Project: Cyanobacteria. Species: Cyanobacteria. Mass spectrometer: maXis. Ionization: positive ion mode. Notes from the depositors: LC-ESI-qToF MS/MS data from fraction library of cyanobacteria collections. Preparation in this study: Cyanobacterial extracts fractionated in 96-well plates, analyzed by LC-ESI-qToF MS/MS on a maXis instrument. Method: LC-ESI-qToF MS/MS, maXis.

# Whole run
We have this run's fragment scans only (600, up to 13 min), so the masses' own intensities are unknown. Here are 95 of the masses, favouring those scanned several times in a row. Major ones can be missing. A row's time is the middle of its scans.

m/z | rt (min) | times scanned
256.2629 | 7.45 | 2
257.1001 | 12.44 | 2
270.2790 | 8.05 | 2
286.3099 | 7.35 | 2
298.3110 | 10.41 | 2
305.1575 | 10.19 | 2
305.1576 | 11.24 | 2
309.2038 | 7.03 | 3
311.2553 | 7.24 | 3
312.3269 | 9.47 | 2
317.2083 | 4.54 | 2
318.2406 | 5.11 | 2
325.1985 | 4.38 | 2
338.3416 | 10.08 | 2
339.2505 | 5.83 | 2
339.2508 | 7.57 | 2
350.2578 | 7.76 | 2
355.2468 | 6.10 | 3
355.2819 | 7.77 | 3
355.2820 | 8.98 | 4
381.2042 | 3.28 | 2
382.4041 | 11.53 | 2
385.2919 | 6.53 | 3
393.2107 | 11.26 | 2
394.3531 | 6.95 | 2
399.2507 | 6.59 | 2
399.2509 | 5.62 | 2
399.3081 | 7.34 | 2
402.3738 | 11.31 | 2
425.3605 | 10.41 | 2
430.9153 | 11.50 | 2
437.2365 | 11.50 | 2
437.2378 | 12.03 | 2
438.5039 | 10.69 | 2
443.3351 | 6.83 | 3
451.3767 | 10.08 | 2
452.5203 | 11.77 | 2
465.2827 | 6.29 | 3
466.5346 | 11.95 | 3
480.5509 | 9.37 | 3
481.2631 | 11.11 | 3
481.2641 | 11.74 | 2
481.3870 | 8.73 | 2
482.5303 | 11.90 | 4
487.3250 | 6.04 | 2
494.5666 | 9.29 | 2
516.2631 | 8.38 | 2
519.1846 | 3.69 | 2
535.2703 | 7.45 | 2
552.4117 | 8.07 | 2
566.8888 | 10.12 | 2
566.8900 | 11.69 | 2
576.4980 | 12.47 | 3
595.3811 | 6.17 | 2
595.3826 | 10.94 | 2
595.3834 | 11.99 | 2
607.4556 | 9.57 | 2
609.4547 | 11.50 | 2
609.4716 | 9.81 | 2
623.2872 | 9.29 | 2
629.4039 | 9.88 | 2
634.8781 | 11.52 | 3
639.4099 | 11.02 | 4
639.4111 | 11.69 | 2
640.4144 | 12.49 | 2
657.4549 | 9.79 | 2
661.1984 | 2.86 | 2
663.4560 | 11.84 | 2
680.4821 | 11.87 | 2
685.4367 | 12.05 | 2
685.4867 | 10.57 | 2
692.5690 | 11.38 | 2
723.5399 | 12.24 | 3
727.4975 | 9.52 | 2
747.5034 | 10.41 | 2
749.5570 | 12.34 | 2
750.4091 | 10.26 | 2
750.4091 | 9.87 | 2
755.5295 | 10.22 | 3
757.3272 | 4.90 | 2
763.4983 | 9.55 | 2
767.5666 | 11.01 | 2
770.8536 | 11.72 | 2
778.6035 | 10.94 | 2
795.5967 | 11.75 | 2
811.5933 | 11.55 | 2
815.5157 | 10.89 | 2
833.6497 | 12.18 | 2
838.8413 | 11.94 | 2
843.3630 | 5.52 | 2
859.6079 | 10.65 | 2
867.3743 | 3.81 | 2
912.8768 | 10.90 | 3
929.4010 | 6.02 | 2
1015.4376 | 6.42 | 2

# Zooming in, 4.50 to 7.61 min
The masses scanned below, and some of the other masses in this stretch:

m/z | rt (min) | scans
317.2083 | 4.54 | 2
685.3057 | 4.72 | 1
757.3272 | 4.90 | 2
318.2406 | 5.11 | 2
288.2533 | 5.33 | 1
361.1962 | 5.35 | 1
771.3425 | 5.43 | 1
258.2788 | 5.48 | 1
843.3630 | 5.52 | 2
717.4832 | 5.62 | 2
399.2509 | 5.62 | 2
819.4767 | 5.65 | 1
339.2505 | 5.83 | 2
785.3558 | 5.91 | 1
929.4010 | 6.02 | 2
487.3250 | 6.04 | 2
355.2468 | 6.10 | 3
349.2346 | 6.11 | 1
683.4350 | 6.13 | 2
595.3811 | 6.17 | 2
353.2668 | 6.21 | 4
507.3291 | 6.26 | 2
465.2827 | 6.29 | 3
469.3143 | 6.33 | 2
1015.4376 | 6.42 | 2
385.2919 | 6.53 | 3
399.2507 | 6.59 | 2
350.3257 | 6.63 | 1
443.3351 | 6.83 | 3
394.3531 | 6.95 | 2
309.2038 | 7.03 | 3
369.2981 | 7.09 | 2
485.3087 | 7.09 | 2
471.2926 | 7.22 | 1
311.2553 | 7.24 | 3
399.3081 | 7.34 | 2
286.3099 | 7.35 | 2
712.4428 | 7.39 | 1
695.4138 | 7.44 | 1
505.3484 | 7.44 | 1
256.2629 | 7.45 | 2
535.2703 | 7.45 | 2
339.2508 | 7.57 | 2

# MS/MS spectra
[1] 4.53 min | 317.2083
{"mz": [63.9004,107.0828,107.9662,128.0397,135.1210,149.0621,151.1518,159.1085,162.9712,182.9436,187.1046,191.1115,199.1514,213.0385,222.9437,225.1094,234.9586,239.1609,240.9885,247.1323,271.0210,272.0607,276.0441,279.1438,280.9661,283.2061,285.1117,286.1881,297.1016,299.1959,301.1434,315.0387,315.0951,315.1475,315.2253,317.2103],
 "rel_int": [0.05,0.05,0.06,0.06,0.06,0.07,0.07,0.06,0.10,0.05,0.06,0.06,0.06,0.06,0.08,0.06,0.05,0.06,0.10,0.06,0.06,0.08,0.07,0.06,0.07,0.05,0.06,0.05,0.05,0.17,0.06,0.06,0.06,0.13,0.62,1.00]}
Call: Best ion formula, uncertain: C20H29O3+. A better scan would help confirm this.

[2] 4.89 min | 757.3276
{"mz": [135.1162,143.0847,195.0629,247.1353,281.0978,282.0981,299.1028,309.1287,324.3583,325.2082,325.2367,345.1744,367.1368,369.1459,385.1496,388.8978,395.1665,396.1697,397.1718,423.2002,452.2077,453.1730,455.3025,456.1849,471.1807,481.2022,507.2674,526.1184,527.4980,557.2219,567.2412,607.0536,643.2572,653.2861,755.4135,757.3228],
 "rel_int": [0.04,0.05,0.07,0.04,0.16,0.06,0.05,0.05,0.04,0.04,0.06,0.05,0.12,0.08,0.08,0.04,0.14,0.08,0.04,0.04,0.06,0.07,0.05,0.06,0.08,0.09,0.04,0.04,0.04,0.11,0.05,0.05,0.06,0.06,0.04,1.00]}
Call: Ion C34H54NaO17+, likely [M+Na]+ of C34H54O17; structure open. A better scan would help confirm this.
Assigned peaks:
- 247.1353 C15H19O3+
- 345.1744 C13H29O10+
- 507.2674 C20H43O14+
- 653.2861 C32H45O14+
- 757.3228 C34H54NaO17+ (precursor)
Candidates for C34H54O17 [M+Na]+, with the chance of each:
- CCOC(=O)CC(C)OC(=O)CC(C)OC(=O)CC(C)OC(=O)CC(C)OC(=O)CC(C)OC(=O)CC(C)OC(=O)CC(C)OC(=O)CC(C)O (in silico) (0.11)
- CC(CC(=O)O)OC(=O)CC(C)OC(=O)CC(C)OC(=O)CC(C)OC(=O)CC(C)OC(=O)CC(C)OC(=O)CC(C)OC(=O)CC(O)C(C)C (in silico) (0.04)
- something else (0.85)

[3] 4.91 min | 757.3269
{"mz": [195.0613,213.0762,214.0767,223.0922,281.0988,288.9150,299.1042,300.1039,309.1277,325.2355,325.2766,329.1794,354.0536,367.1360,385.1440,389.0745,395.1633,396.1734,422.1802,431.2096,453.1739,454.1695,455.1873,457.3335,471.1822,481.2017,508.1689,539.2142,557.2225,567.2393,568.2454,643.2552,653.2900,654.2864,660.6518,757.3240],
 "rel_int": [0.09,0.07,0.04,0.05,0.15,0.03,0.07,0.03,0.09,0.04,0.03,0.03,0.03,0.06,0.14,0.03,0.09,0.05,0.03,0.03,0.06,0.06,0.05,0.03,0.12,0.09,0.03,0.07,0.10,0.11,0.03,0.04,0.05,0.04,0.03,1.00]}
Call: Ion C34H54NaO17+, likely [M+Na]+ of C34H54O17; structure open. Class: Carboxylic acids and derivatives.
Assigned peaks:
- 195.0613 C8H12NaO4+
- 213.0762 C10H13O5+
- 223.0922 C10H16NaO4+
- 325.2766 C20H37O3+
- 329.1794 C13H29O9+
- 757.3240 C34H54NaO17+ (precursor)
Candidates for C34H54O17 [M+Na]+, with the chance of each:
- CCOC(=O)CC(C)OC(=O)CC(C)OC(=O)CC(C)OC(=O)CC(C)OC(=O)CC(C)OC(=O)CC(C)OC(=O)CC(C)OC(=O)CC(C)O (in silico) (0.13)
- CC(CC(=O)O)OC(=O)CC(C)OC(=O)CC(C)OC(=O)CC(C)OC(=O)CC(C)OC(=O)CC(C)OC(=O)CC(C)OC(=O)CC(O)C(C)C (in silico) (0.06)
- something else (0.81)

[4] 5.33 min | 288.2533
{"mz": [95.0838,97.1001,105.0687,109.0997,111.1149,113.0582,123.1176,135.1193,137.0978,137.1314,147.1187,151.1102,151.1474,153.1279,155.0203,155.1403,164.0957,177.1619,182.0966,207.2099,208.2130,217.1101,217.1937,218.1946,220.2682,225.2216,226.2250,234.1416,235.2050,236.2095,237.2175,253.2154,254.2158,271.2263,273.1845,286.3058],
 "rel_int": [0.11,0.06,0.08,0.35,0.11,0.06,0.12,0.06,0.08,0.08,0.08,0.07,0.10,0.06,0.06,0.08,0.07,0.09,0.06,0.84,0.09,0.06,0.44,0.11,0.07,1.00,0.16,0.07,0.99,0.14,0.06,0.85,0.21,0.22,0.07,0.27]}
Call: Ion C16H34NO3+, likely [M+NH4]+ of C16H30O3; structure open.
Assigned peaks:
- 95.0838 C7H11+
- 97.1001 C7H13+ (C9H21NO3 lost)
- 105.0687 C8H9+
- 109.0997 C8H13+
- 111.1149 C8H15+ (C8H19NO3 lost)
- 113.0582 C6H9O2+
- 123.1176 C9H15+
- 137.0978 C9H13O+
- 137.1314 C10H17+
- 151.1102 C10H15O+
- 151.1474 C11H19+
- 153.1279 C10H17O+
- 177.1619 C13H21+
- 207.2099 C15H27+
- 217.1937 C16H25+
- 225.2216 C15H29O+ (CH5NO2 lost)
- 235.2050 C16H27O+ (2 H2O + NH3 lost)
- 253.2154 C16H29O2+ (H2O + NH3 lost)
- 271.2263 C16H31O3+ (NH3 lost)

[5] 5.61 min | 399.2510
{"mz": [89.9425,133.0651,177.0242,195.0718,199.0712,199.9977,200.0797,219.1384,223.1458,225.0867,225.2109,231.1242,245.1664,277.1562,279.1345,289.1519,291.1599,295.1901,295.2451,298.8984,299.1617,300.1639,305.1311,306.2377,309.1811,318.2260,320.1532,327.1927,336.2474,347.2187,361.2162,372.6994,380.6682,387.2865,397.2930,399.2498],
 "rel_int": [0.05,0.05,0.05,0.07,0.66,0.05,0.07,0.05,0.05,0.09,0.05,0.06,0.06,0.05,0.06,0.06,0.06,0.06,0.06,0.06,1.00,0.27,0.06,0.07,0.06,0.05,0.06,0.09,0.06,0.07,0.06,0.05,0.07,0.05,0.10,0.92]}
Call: Ion C18H40O7P+, likely [M+H]+ of C18H39O7P; structure open.
Assigned peaks:
- 133.0651 C9H9O+
- 199.0712 C6H16O5P+
- 219.1384 C14H19O2+
- 223.1458 C10H24O3P+ (C8H16O4 lost)
- 225.0867 C8H18O5P+ (C10H22O2 lost)
- 295.1901 C17H27O4+
- 299.1617 C12H28O6P+ (C6H12O lost)
- 309.1811 C14H30O5P+ (C4H10O2 lost)
- 327.1927 C14H32O6P+ (C4H8O lost)
- 399.2498 C18H40O7P+ (precursor)
Candidates for C18H39O7P [M+H]+, with the chance of each:
- Tri(butoxyethyl)phosphate, CCCCOC(C)OP(=O)(OC(C)OCCCC)OC(C)OCCCC (0.56)
- tris[1-(2-methylpropoxy)ethyl] phosphate, CC(C)COC(C)OP(=O)(OC(C)OCC(C)C)OC(C)OCC(C)C (0.09)
- something else (0.35)

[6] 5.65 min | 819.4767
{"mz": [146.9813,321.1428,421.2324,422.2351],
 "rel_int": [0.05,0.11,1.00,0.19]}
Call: Comes out with scan 5, and the two masses fit one molecule, C18H39O7P, as [M+H]+ there and [2M+Na]+ here. That would make the ion C36H78NaO14P2+.

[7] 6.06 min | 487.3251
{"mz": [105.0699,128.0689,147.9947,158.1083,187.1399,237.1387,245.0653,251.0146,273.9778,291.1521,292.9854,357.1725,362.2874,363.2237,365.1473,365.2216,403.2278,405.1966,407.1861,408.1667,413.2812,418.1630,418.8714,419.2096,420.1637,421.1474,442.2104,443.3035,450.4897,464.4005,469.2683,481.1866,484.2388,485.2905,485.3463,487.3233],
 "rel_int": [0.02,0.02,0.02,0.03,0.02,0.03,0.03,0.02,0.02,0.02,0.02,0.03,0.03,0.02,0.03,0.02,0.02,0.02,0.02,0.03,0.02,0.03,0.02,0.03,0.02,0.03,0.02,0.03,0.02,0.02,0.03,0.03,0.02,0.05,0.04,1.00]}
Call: Ion formula C24H48NaO8+; adduct and structure open. This ion alone may not settle the call.

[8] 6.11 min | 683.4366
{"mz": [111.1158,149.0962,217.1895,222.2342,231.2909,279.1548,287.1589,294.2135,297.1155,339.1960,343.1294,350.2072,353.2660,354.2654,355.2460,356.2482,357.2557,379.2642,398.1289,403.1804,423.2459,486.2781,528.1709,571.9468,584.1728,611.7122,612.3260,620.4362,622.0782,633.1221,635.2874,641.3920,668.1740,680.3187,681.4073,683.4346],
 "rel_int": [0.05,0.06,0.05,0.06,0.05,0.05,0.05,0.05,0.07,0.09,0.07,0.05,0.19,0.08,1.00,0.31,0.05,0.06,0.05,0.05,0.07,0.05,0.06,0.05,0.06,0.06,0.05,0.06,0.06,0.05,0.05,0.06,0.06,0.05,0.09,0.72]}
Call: Best ion formula, uncertain: C35H64NaO11+. This ion alone may not settle the call.
Assigned peaks:
- 111.1158 C8H15+
- 149.0962 C10H13O+
- 279.1548 C14H24NaO4+
- 287.1589 C16H24NaO3+
- 297.1155 C11H21O9+
- 641.3920 C32H58NaO11+ (C3H6 lost)
- 683.4346 C35H64NaO11+ (precursor)

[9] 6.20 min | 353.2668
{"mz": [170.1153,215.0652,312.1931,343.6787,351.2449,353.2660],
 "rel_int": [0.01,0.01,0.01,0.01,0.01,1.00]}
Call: Best ion formula, uncertain: C21H37O4+. A better scan would help confirm this.

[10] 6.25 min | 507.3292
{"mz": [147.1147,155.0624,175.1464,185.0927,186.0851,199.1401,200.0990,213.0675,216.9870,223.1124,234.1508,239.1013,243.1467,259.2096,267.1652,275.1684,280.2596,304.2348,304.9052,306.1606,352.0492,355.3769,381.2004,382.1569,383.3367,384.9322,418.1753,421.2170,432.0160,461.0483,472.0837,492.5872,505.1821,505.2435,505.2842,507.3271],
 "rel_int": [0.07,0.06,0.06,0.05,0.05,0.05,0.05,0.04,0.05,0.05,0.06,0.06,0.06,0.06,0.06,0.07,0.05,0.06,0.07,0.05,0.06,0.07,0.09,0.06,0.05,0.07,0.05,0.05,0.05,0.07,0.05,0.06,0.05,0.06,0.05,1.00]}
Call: Best ion formula, uncertain: C29H47O7+. A better scan would help confirm this.

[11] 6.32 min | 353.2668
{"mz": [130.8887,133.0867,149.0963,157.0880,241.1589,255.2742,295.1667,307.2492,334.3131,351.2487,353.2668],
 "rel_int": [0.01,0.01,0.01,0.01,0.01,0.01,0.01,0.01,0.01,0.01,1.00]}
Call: Best ion formula, uncertain: C21H37O4+. A better scan would help confirm this.

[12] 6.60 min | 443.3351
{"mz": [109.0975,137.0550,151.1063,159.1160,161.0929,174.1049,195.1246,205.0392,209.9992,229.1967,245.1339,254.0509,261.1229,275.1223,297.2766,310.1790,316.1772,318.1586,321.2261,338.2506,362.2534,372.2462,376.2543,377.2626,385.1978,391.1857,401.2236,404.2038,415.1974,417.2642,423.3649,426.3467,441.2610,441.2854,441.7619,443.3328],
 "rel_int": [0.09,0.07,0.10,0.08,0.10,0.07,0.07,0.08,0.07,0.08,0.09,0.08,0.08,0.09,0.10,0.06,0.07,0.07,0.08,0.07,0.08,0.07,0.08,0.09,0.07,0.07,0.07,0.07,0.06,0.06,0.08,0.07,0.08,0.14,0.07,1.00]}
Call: Ion formula C23H48NaO6+; adduct and structure open. This ion alone may not settle the call.

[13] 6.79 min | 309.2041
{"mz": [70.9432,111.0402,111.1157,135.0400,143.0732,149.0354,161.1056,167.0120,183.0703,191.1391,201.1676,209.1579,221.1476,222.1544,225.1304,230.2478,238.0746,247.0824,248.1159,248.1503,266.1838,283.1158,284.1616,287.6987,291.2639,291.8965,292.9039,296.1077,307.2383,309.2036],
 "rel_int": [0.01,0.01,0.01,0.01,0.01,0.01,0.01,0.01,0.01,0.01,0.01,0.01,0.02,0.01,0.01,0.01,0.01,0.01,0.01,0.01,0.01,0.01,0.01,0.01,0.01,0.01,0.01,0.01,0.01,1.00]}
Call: Best ion formula, uncertain: C16H30NaO4+.

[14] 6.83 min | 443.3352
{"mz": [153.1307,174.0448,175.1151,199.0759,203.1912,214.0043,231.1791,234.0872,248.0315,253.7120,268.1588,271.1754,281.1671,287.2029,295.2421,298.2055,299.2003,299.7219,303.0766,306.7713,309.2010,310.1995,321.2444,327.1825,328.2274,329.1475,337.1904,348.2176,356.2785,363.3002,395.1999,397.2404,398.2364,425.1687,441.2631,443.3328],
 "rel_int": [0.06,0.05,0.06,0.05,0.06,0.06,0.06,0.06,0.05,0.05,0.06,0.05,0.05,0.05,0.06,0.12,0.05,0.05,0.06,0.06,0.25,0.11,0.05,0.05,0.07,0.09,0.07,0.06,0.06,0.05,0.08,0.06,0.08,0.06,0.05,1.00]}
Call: Ion formula C23H48NaO6+; adduct and structure open. This ion alone may not settle the call.

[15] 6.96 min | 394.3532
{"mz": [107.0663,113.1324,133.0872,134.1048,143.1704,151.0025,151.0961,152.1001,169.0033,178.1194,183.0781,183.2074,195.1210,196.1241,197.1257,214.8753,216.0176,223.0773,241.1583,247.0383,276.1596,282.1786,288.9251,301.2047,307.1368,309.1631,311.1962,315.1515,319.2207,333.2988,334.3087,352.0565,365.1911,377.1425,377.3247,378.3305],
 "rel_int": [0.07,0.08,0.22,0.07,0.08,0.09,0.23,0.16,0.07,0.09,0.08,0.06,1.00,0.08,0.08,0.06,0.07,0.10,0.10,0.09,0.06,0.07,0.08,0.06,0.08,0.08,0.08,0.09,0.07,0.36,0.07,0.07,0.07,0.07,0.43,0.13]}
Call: Ion C21H48NO5+, likely [M+NH4]+ of C21H44O5; structure open.
Assigned peaks:
- 113.1324 C8H17+
- 151.0961 C6H15O4+
- 195.1210 C8H19O5+ (C13H29N lost)
- 333.2988 C19H41O4+ (C2H7NO lost)
- 377.3247 C21H45O5+ (NH3 lost)
Candidates for C21H44O5 [M+NH4]+, with the chance of each:
- 2-[2-[2-(2-tridecoxyethoxy)ethoxy]ethoxy]ethanol, CCCCCCCCCCCCCOCCOCCOCCOCCO (0.38)
- something else (0.62)

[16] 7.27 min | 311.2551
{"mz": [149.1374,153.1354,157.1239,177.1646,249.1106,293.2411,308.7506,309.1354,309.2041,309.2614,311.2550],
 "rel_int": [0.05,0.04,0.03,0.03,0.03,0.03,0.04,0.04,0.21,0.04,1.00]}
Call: Best ion formula, uncertain: C14H35N2O5+. This ion alone may not settle the call.

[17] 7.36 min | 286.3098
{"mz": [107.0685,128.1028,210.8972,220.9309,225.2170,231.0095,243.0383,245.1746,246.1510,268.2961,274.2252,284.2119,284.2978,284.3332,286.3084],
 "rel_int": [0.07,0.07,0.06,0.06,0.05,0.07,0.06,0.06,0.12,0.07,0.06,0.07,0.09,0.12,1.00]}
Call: Best ion formula, uncertain: C18H40NO+. A better scan would help confirm this.

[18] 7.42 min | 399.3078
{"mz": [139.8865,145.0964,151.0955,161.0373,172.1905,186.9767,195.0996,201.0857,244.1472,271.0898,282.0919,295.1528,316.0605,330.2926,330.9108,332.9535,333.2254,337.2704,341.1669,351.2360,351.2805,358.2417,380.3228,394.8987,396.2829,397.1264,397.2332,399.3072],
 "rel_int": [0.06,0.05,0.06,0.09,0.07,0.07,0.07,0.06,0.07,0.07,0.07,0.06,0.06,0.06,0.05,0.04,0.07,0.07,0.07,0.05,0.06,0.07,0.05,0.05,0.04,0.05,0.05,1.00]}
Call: Ion formula C21H44NaO5+; adduct and structure open. This ion alone may not settle the call.

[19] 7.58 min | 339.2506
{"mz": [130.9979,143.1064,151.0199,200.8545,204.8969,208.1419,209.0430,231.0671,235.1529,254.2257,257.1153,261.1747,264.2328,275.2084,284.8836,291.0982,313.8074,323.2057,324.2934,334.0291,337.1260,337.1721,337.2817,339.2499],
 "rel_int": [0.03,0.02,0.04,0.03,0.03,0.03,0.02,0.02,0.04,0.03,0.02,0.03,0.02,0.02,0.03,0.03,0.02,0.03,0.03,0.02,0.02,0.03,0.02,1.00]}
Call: Best ion formula, uncertain: C20H35O4+. This ion alone may not settle the call.

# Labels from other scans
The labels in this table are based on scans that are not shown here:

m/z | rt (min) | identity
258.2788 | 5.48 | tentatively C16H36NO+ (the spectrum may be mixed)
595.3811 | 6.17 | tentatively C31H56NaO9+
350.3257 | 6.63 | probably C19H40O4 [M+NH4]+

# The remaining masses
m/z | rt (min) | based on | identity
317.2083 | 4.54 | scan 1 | tentatively C20H29O3+
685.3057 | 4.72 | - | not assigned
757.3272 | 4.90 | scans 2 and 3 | probably C34H54O17 [M+Na]+
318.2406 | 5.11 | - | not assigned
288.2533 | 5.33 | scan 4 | probably C16H30O3 [M+NH4]+
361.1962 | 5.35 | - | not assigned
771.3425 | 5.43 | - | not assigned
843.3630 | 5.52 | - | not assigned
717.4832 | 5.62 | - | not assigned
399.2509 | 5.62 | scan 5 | probably C18H39O7P [M+H]+
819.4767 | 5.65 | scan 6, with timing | probably [2M+Na]+ of the molecule that gives 399.2509 (C18H39O7P)
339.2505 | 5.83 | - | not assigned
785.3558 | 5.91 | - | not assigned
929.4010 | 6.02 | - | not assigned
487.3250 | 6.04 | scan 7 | probably C24H48NaO8+
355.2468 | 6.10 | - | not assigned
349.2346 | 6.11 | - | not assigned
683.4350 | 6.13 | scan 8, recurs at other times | tentatively C35H64NaO11+ (perhaps background, or a peak's tail)
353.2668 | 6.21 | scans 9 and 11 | tentatively C21H37O4+
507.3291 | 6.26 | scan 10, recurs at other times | tentatively C29H47O7+ (perhaps background, or a peak's tail)
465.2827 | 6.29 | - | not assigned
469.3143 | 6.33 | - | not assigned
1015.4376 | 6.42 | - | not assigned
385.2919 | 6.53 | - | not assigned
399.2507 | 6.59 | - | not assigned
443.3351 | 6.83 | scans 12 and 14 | probably C23H48NaO6+
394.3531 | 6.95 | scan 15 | probably C21H44O5 [M+NH4]+
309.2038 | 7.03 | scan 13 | tentatively C16H30NaO4+
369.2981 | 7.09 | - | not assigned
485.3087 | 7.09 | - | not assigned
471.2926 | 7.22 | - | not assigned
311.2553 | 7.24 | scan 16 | tentatively C14H35N2O5+
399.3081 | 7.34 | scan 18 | probably C21H44NaO5+
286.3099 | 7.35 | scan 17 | tentatively C18H40NO+
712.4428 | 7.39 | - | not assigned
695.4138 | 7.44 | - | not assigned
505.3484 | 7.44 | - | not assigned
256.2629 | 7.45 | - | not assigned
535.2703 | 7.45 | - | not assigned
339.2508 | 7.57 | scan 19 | tentatively C20H35O4+

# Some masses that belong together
- At 5.62 min, 2 masses probably come from one molecule, C18H39O7P: 399.2509 [M+H]+ and 819.4767 [2M+Na]+.